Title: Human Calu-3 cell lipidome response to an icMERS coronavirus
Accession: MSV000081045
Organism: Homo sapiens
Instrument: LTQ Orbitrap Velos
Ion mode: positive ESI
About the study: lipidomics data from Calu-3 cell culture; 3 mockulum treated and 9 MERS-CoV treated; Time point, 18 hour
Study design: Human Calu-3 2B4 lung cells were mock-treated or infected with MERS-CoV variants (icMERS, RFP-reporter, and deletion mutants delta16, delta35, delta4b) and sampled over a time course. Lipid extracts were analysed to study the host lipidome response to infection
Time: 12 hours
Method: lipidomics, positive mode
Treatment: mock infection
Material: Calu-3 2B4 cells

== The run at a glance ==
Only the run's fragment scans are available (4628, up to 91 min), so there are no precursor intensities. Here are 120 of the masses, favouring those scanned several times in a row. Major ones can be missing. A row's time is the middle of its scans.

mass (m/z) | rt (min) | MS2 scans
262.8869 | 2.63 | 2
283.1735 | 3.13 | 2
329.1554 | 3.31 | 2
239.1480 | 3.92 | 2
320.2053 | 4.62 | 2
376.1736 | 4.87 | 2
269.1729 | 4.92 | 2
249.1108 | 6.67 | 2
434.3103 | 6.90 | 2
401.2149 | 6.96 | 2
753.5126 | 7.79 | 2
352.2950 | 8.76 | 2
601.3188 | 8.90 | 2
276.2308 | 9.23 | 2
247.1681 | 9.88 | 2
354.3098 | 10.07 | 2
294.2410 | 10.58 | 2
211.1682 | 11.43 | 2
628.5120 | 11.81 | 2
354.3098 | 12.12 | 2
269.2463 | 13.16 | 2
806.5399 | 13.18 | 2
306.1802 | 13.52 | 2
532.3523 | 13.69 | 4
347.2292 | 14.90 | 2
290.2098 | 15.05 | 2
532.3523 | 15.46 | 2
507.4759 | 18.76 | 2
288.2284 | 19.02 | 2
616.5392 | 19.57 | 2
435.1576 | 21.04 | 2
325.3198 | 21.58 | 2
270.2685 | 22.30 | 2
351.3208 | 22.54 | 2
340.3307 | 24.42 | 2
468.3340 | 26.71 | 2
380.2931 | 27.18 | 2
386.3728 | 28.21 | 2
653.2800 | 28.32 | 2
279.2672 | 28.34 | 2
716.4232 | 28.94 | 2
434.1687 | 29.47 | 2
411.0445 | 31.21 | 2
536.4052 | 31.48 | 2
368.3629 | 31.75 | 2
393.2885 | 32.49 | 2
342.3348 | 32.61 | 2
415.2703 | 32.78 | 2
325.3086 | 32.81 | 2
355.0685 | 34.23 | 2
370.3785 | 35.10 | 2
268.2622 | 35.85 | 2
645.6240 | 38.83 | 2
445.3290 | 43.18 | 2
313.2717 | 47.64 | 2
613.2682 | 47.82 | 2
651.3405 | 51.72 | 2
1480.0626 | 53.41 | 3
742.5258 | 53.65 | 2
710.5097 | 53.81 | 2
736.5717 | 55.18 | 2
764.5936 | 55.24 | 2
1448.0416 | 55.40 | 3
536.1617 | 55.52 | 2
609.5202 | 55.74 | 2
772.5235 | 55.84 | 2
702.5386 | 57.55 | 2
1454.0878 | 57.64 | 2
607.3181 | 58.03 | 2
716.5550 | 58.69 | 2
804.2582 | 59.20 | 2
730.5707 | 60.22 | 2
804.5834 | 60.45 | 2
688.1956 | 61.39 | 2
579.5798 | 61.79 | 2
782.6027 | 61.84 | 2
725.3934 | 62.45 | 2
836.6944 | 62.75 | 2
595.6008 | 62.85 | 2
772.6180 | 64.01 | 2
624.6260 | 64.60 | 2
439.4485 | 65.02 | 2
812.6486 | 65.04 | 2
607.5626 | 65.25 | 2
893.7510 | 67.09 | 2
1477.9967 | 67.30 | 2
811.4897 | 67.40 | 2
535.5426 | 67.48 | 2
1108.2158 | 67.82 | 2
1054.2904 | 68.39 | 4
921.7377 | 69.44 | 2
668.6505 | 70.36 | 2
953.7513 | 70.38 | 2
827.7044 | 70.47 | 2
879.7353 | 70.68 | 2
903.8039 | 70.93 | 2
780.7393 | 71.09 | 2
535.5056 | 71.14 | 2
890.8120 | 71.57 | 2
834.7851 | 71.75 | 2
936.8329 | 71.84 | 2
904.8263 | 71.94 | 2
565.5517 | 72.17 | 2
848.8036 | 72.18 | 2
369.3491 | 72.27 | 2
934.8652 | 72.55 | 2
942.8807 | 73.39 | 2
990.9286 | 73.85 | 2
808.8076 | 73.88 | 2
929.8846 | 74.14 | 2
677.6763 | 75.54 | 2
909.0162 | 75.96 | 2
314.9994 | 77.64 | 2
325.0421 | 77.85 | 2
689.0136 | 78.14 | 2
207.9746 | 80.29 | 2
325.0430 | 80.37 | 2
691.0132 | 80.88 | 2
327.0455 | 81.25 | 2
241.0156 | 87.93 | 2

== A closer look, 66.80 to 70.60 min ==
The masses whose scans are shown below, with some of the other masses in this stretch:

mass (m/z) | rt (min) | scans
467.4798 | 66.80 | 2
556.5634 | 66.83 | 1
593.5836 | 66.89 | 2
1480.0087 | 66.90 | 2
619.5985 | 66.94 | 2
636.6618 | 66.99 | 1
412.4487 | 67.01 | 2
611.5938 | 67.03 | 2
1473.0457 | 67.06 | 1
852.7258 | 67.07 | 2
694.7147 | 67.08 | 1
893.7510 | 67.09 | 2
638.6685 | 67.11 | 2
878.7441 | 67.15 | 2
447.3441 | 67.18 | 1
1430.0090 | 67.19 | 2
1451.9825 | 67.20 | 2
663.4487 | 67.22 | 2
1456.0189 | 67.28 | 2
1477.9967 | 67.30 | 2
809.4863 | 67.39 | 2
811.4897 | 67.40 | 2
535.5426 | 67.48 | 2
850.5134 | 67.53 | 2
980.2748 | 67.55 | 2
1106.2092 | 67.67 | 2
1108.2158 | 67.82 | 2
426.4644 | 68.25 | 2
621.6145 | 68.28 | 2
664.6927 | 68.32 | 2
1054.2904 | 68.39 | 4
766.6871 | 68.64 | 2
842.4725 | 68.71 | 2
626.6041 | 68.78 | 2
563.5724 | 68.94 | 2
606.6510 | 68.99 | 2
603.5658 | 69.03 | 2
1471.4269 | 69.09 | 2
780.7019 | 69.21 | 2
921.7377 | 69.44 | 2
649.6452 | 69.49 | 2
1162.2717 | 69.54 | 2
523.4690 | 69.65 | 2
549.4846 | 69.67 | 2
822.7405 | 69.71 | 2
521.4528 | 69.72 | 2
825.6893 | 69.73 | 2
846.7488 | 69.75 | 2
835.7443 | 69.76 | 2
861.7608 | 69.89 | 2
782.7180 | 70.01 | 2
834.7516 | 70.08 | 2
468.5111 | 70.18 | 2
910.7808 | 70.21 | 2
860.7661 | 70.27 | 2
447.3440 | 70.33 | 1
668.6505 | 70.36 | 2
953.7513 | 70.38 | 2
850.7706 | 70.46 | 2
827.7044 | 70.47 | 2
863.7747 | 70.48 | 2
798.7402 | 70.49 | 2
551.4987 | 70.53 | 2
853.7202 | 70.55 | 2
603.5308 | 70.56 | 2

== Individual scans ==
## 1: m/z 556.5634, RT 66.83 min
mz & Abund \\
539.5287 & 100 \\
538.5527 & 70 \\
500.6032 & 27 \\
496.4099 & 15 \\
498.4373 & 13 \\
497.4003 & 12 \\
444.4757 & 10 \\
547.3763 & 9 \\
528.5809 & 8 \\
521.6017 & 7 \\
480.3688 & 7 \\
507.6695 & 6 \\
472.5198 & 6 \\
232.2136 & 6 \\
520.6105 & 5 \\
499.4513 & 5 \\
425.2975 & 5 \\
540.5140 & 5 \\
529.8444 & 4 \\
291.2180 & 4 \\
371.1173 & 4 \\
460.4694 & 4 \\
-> Best ion formula, uncertain: C35H74NO3+.

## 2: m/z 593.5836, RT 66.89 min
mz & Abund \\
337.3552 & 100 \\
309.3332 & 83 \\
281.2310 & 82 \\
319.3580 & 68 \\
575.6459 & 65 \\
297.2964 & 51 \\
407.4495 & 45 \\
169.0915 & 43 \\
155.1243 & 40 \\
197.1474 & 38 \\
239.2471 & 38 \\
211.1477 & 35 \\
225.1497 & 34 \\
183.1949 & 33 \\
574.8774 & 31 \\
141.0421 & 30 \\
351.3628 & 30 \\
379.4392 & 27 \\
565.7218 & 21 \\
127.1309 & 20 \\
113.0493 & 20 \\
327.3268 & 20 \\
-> Best ion formula, uncertain: C39H77O3+. This scan alone may not settle the call.

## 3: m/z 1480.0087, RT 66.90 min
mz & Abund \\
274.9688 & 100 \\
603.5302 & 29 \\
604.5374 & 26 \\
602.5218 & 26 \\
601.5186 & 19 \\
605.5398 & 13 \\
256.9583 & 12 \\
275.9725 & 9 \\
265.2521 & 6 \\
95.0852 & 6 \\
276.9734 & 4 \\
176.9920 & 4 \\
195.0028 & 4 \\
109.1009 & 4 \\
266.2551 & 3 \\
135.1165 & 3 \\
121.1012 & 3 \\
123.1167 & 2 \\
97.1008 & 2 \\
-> Best ion formula, uncertain: C81H148NaO17P2+. The selected precursor is its M+2 isotope peak.

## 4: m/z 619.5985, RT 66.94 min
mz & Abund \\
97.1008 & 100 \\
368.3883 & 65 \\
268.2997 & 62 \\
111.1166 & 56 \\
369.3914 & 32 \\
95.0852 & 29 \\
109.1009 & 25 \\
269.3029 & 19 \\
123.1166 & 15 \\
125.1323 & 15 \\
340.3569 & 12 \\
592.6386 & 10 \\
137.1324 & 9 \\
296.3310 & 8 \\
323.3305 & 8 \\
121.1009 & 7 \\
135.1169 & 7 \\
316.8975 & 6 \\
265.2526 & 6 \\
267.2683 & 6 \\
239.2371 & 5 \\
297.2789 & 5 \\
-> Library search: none. No formula scored well. Small ions: 137.1324 C10H17+, 135.1169 C10H15+, 125.1323 C9H17+, 123.1166 C9H15+, 121.1009 C9H13+, 111.1166 C8H15+, 109.1009 C8H13+, 97.1008 C7H13+, 95.0852 C7H11+.

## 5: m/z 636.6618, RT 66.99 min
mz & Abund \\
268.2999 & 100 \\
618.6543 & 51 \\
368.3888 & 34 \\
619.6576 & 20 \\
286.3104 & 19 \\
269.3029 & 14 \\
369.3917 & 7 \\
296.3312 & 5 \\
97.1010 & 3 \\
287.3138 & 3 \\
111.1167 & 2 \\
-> Tentatively N-[(2S,3R)-3-hydroxyoctadecan-2-yl]tetracosanamide, CCCCCCCCCCCCCCCCCCCCCCCC(=O)NC(C)C(O)CCCCCCCCCCCCCCC or a related isomer (C42H85NO2, [M+H]+).
Annotated peaks:
- 618.6543 C42H84NO+ (loss of H2O)
- 368.3888 C24H50NO+
- 296.3312 C20H42N+
- 286.3104 C18H40NO+
- 268.2999 C18H38N+

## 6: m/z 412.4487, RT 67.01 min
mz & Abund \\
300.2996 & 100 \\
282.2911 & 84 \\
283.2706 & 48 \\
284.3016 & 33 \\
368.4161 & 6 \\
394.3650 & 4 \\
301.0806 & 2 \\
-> Ion formula C27H58NO+; adduct and structure open. This scan alone may not settle the call. Some main peaks are unassigned, so the spectrum may be mixed.

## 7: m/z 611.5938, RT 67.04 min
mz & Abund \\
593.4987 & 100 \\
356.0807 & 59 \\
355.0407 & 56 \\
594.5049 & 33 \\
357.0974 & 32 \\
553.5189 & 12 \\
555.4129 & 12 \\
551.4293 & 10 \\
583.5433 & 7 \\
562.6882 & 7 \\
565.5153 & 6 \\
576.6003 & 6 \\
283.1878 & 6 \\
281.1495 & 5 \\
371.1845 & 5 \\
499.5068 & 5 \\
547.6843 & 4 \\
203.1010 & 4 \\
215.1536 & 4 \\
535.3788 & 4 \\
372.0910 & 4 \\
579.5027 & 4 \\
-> Best ion formula, uncertain: C39H79O4+. This scan alone may not settle the call.

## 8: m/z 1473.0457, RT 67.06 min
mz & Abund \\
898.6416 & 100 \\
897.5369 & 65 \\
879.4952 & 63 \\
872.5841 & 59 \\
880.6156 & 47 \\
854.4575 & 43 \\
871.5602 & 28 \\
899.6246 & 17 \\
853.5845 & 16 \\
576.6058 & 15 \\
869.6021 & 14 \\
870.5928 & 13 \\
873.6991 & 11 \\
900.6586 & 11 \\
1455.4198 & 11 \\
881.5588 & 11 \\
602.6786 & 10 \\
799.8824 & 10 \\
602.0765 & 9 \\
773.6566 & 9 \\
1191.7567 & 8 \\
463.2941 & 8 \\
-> Best ion formula, uncertain: C81H152NO17P2+. This scan alone may not settle the call. Some main peaks are unassigned, so the spectrum may be mixed.

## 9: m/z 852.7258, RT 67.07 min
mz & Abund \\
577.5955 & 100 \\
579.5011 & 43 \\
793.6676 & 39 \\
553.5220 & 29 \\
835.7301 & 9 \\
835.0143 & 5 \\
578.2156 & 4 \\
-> Best ion formula, uncertain: C51H98NO8+. This scan alone may not settle the call.

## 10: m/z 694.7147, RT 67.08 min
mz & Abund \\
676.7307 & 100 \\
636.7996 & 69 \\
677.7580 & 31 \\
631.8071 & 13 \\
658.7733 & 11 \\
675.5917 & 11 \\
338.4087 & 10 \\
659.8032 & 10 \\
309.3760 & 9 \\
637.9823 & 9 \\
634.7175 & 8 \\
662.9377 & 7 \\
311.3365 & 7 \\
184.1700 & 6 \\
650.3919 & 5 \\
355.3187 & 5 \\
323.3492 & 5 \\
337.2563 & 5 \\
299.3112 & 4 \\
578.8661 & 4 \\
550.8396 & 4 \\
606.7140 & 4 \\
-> Likely inorganic or metal-containing ion.

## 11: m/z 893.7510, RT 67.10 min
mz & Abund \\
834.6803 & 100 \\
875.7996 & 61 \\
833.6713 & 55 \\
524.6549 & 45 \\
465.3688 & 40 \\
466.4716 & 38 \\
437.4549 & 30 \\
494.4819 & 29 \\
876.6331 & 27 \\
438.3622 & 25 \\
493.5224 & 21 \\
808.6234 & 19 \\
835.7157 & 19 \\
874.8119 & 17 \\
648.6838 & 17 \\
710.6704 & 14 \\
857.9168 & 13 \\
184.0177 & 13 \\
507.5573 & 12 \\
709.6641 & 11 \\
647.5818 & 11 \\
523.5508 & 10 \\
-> Best ion formula, uncertain: C53H101N2O8+. This ion alone may not settle the call.

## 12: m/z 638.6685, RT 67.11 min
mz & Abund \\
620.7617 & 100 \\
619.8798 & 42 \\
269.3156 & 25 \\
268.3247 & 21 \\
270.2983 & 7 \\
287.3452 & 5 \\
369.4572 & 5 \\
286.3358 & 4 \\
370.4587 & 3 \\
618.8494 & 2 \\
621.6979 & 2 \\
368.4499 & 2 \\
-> Ion formula C42H86NO2+; adduct and structure open. The selected precursor is its M+2 isotope peak.

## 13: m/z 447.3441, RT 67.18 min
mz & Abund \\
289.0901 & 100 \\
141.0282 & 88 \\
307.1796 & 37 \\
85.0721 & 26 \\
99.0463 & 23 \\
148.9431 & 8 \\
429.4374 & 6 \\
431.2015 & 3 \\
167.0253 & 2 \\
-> Best ion formula, uncertain: C28H47O4+. This scan alone may not settle the call. Some main peaks are unassigned, so the spectrum may be mixed.

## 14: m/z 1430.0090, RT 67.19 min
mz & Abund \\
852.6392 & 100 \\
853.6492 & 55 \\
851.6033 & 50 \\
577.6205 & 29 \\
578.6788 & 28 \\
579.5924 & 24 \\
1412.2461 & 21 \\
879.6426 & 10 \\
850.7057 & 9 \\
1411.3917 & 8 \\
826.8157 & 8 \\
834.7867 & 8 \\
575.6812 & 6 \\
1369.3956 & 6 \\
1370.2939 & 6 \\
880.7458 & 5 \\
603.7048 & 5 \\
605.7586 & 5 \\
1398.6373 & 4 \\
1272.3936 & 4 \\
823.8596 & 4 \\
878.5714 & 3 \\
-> Best ion formula, uncertain: C79H147O17P2+. This ion alone may not settle the call. Some main peaks are unassigned, so the spectrum may be mixed.

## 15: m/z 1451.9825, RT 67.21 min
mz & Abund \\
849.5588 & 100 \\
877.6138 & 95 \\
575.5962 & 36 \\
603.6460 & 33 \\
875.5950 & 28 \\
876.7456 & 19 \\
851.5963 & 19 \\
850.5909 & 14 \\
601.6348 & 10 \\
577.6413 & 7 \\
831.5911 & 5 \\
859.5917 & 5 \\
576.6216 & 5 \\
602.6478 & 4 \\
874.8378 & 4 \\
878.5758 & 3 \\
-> Best ion formula, uncertain: C79H146NaO17P2+. This scan alone may not settle the call. Some main peaks are unassigned, so the spectrum may be mixed.

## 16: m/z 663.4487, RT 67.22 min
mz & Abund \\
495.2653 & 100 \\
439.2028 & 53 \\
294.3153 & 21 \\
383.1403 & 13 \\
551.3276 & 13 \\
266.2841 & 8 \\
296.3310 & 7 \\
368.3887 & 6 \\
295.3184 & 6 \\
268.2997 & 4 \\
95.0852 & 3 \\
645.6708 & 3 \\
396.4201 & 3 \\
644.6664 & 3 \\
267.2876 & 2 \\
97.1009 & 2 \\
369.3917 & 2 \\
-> [M+H]+ of C42H63O4P; probably Tris(2,4-di-tert-butylphenyl)phosphate, CC(C)(C)c1ccc(OP(=O)(Oc2ccc(C(C)(C)C)cc2C(C)(C)C)Oc2ccc(C(C)(C)C)cc2C(C)(C)C)c(C(C)(C)C)c1 or a near isomer. Class: Organic phosphoric acids and derivatives.
Possible structures for C42H63O4P [M+H]+ (probability):
- Tris(2,4-di-tert-butylphenyl)phosphate, CC(C)(C)c1ccc(OP(=O)(Oc2ccc(C(C)(C)C)cc2C(C)(C)C)Oc2ccc(C(C)(C)C)cc2C(C)(C)C)c(C(C)(C)C)c1 (41%)
- tris(3,5-ditert-butylphenyl) phosphate, CC(C)(C)c1cc(OP(=O)(Oc2cc(C(C)(C)C)cc(C(C)(C)C)c2)Oc2cc(C(C)(C)C)cc(C(C)(C)C)c2)cc(C(C)(C)C)c1 (3%)
- something else (56%)
Annotated peaks:
- 551.3276 C34H48O4P+
- 495.2653 C30H40O4P+
- 439.2028 C26H32O4P+
- 383.1403 C22H24O4P+

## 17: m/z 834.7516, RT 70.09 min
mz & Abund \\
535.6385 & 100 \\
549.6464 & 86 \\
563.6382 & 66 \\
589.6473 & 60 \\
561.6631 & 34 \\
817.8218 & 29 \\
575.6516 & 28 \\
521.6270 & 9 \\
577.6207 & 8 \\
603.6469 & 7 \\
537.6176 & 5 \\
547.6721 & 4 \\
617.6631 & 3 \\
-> Best ion formula, uncertain: C52H100NO6+. This scan alone may not settle the call.

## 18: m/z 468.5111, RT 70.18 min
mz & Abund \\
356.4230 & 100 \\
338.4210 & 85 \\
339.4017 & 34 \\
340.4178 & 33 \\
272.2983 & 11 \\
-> Ion formula C31H66NO+; adduct and structure open. This scan alone may not settle the call.

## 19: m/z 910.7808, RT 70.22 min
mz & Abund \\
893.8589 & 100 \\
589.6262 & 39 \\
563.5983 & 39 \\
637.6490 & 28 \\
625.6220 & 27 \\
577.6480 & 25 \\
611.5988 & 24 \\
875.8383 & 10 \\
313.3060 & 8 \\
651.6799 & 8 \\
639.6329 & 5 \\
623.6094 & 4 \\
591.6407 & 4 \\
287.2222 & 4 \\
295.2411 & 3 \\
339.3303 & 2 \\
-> Best ion formula, uncertain: C58H104NO6+.

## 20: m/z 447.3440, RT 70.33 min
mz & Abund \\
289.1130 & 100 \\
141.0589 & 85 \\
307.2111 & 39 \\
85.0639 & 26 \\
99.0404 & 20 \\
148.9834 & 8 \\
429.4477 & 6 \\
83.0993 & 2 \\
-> Best ion formula, uncertain: C28H47O4+. This scan alone may not settle the call. Some main peaks are unassigned, so the spectrum may be mixed.

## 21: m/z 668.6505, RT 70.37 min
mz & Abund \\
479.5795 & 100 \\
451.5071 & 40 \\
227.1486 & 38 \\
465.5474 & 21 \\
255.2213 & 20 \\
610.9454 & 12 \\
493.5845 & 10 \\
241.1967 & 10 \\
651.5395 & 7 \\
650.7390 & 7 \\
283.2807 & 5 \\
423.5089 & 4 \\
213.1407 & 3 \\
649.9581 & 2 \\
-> Likely inorganic or metal-containing ion.

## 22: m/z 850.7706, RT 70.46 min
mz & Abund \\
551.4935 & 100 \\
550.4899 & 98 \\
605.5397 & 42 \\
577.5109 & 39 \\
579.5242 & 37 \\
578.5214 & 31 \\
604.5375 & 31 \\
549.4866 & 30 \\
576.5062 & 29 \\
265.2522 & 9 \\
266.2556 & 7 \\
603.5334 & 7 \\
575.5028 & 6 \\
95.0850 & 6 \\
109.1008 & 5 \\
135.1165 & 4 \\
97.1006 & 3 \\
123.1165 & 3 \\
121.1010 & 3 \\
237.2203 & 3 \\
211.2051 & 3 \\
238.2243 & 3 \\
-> Best ion formula, uncertain: C53H102NO6+. The selected precursor is its M+2 isotope peak.

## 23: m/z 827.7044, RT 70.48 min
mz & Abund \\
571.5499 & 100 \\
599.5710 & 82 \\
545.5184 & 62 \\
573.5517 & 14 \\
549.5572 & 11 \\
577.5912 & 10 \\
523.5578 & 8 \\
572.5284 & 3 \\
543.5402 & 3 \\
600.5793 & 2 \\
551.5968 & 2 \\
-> Ion formula C51H96NaO6+; adduct and structure open. This scan alone may not settle the call.

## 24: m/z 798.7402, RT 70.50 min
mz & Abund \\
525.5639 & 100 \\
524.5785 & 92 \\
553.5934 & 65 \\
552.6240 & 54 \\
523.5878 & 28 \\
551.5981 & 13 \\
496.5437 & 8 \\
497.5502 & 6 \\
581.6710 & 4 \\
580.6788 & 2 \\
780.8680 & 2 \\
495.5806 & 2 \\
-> Best ion formula, uncertain: C49H98NO6+. The selected precursor is its M+2 isotope peak.

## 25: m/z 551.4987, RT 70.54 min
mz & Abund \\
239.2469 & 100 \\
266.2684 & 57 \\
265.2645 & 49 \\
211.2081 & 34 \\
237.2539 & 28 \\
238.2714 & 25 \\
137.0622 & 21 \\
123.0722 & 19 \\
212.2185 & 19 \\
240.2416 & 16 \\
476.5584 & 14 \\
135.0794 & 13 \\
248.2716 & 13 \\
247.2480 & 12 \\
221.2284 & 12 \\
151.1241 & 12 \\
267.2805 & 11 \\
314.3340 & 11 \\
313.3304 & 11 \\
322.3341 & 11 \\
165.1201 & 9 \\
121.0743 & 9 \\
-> Best ion formula, uncertain: C35H67O4+. This scan alone may not settle the call.

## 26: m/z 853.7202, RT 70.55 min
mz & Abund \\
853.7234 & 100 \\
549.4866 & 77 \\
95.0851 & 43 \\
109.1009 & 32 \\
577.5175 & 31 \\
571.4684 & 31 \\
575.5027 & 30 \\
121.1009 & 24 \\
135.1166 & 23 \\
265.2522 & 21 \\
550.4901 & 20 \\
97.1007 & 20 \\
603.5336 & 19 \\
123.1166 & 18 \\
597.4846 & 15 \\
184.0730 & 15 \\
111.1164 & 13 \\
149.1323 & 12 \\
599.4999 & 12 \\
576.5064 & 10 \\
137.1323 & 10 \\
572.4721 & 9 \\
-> Best ion formula, uncertain: C53H98NaO6+.
Annotated peaks:
- 853.7234 C53H98NaO6+ precursor
- 597.4846 C37H66NaO4+
- 571.4684 C35H64NaO4+
- 265.2522 C18H33O+
- 149.1323 C11H17+
- 137.1323 C10H17+
- 135.1166 C10H15+
- 123.1166 C9H15+
- 121.1009 C9H13+
- 111.1164 C8H15+
- 109.1009 C8H13+
- 97.1007 C7H13+
- 95.0851 C7H11+

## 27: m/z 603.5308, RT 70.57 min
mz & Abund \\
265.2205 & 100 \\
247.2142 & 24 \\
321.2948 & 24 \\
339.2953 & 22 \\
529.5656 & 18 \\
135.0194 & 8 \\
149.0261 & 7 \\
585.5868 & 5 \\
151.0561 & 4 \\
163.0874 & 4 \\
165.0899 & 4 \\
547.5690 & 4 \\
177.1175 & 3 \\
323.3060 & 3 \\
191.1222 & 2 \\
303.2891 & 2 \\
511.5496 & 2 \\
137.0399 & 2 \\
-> Best ion formula, uncertain: C39H71O4+. Some main peaks are unassigned, so the spectrum may be mixed.

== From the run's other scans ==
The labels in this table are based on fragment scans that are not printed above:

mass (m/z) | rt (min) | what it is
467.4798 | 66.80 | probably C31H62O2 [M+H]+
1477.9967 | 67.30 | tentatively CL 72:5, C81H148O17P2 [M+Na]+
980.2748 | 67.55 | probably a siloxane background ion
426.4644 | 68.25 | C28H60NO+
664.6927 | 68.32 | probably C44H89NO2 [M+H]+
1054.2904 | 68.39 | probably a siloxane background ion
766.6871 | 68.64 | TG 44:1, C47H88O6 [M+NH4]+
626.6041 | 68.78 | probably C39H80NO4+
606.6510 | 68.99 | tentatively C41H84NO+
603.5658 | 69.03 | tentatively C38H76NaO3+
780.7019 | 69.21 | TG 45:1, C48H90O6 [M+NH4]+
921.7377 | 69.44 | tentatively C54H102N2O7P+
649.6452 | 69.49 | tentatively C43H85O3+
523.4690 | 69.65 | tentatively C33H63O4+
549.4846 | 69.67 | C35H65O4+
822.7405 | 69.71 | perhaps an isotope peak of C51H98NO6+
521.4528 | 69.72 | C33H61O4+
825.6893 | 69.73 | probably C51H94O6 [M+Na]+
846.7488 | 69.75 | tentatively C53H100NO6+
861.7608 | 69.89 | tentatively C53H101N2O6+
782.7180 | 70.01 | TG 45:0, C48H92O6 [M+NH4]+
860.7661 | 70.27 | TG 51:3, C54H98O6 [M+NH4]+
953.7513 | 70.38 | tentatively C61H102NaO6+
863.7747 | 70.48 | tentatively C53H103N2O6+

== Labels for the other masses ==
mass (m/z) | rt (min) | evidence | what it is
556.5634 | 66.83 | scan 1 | tentatively C35H74NO3+
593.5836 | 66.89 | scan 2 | tentatively C39H77O3+
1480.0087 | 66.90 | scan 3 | perhaps an isotope peak of C81H148NaO17P2+
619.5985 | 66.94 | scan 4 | unknown
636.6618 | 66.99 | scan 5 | tentatively N-[(2S,3R)-3-hydroxyoctadecan-2-yl]tetracosanamide or an isomer, C42H85NO2 [M+H]+
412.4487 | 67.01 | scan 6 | probably C27H58NO+ (the spectrum may be mixed)
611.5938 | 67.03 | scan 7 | tentatively C39H79O4+
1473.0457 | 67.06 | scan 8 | tentatively C81H152NO17P2+ (the spectrum may be mixed)
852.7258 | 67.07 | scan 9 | tentatively C51H98NO8+
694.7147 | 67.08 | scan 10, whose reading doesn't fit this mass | unknown
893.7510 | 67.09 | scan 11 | tentatively C53H101N2O8+
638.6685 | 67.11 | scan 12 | perhaps an isotope peak of C42H86NO2+
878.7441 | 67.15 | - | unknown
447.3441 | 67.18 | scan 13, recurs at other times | tentatively C28H47O4+ (the spectrum may be mixed) (perhaps background, or a peak's tail)
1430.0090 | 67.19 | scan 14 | tentatively C79H147O17P2+ (the spectrum may be mixed)
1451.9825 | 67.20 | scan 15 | tentatively C79H146NaO17P2+ (the spectrum may be mixed)
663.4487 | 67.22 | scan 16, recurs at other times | likely Tris(2,4-di-tert-butylphenyl)phosphate or an isomer, C42H63O4P [M+H]+, usually a lab contaminant (perhaps background, or a peak's tail)
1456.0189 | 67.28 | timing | probably [M+H]+ of the molecule that gives 1477.9967 (tentatively CL 72:5)
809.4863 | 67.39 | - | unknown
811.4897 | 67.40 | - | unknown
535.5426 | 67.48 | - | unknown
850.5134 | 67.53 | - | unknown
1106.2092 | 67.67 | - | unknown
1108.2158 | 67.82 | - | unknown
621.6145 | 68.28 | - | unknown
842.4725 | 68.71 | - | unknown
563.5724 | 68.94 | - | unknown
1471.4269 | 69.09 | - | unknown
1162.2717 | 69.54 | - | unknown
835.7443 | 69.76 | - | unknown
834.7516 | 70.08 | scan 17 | tentatively C52H100NO6+
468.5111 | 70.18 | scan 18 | probably C31H66NO+
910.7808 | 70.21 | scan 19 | tentatively C58H104NO6+
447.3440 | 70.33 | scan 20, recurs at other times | tentatively C28H47O4+ (the spectrum may be mixed) (perhaps background, or a peak's tail)
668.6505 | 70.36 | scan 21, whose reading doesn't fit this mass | unknown
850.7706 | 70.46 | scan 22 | perhaps an isotope peak of C53H102NO6+
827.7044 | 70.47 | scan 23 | probably C51H96NaO6+
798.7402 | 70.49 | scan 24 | perhaps an isotope peak of C49H98NO6+
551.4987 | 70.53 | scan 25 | tentatively C35H67O4+
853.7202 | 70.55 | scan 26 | tentatively C53H98NaO6+
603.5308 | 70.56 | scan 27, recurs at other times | tentatively C39H71O4+ (the spectrum may be mixed) (perhaps background, or a peak's tail)

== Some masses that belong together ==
- At 67.30 min, 2 masses probably come from one molecule, tentatively CL 72:5 (C81H148O17P2): 1477.9967 [M+Na]+ and 1456.0189 [M+H]+.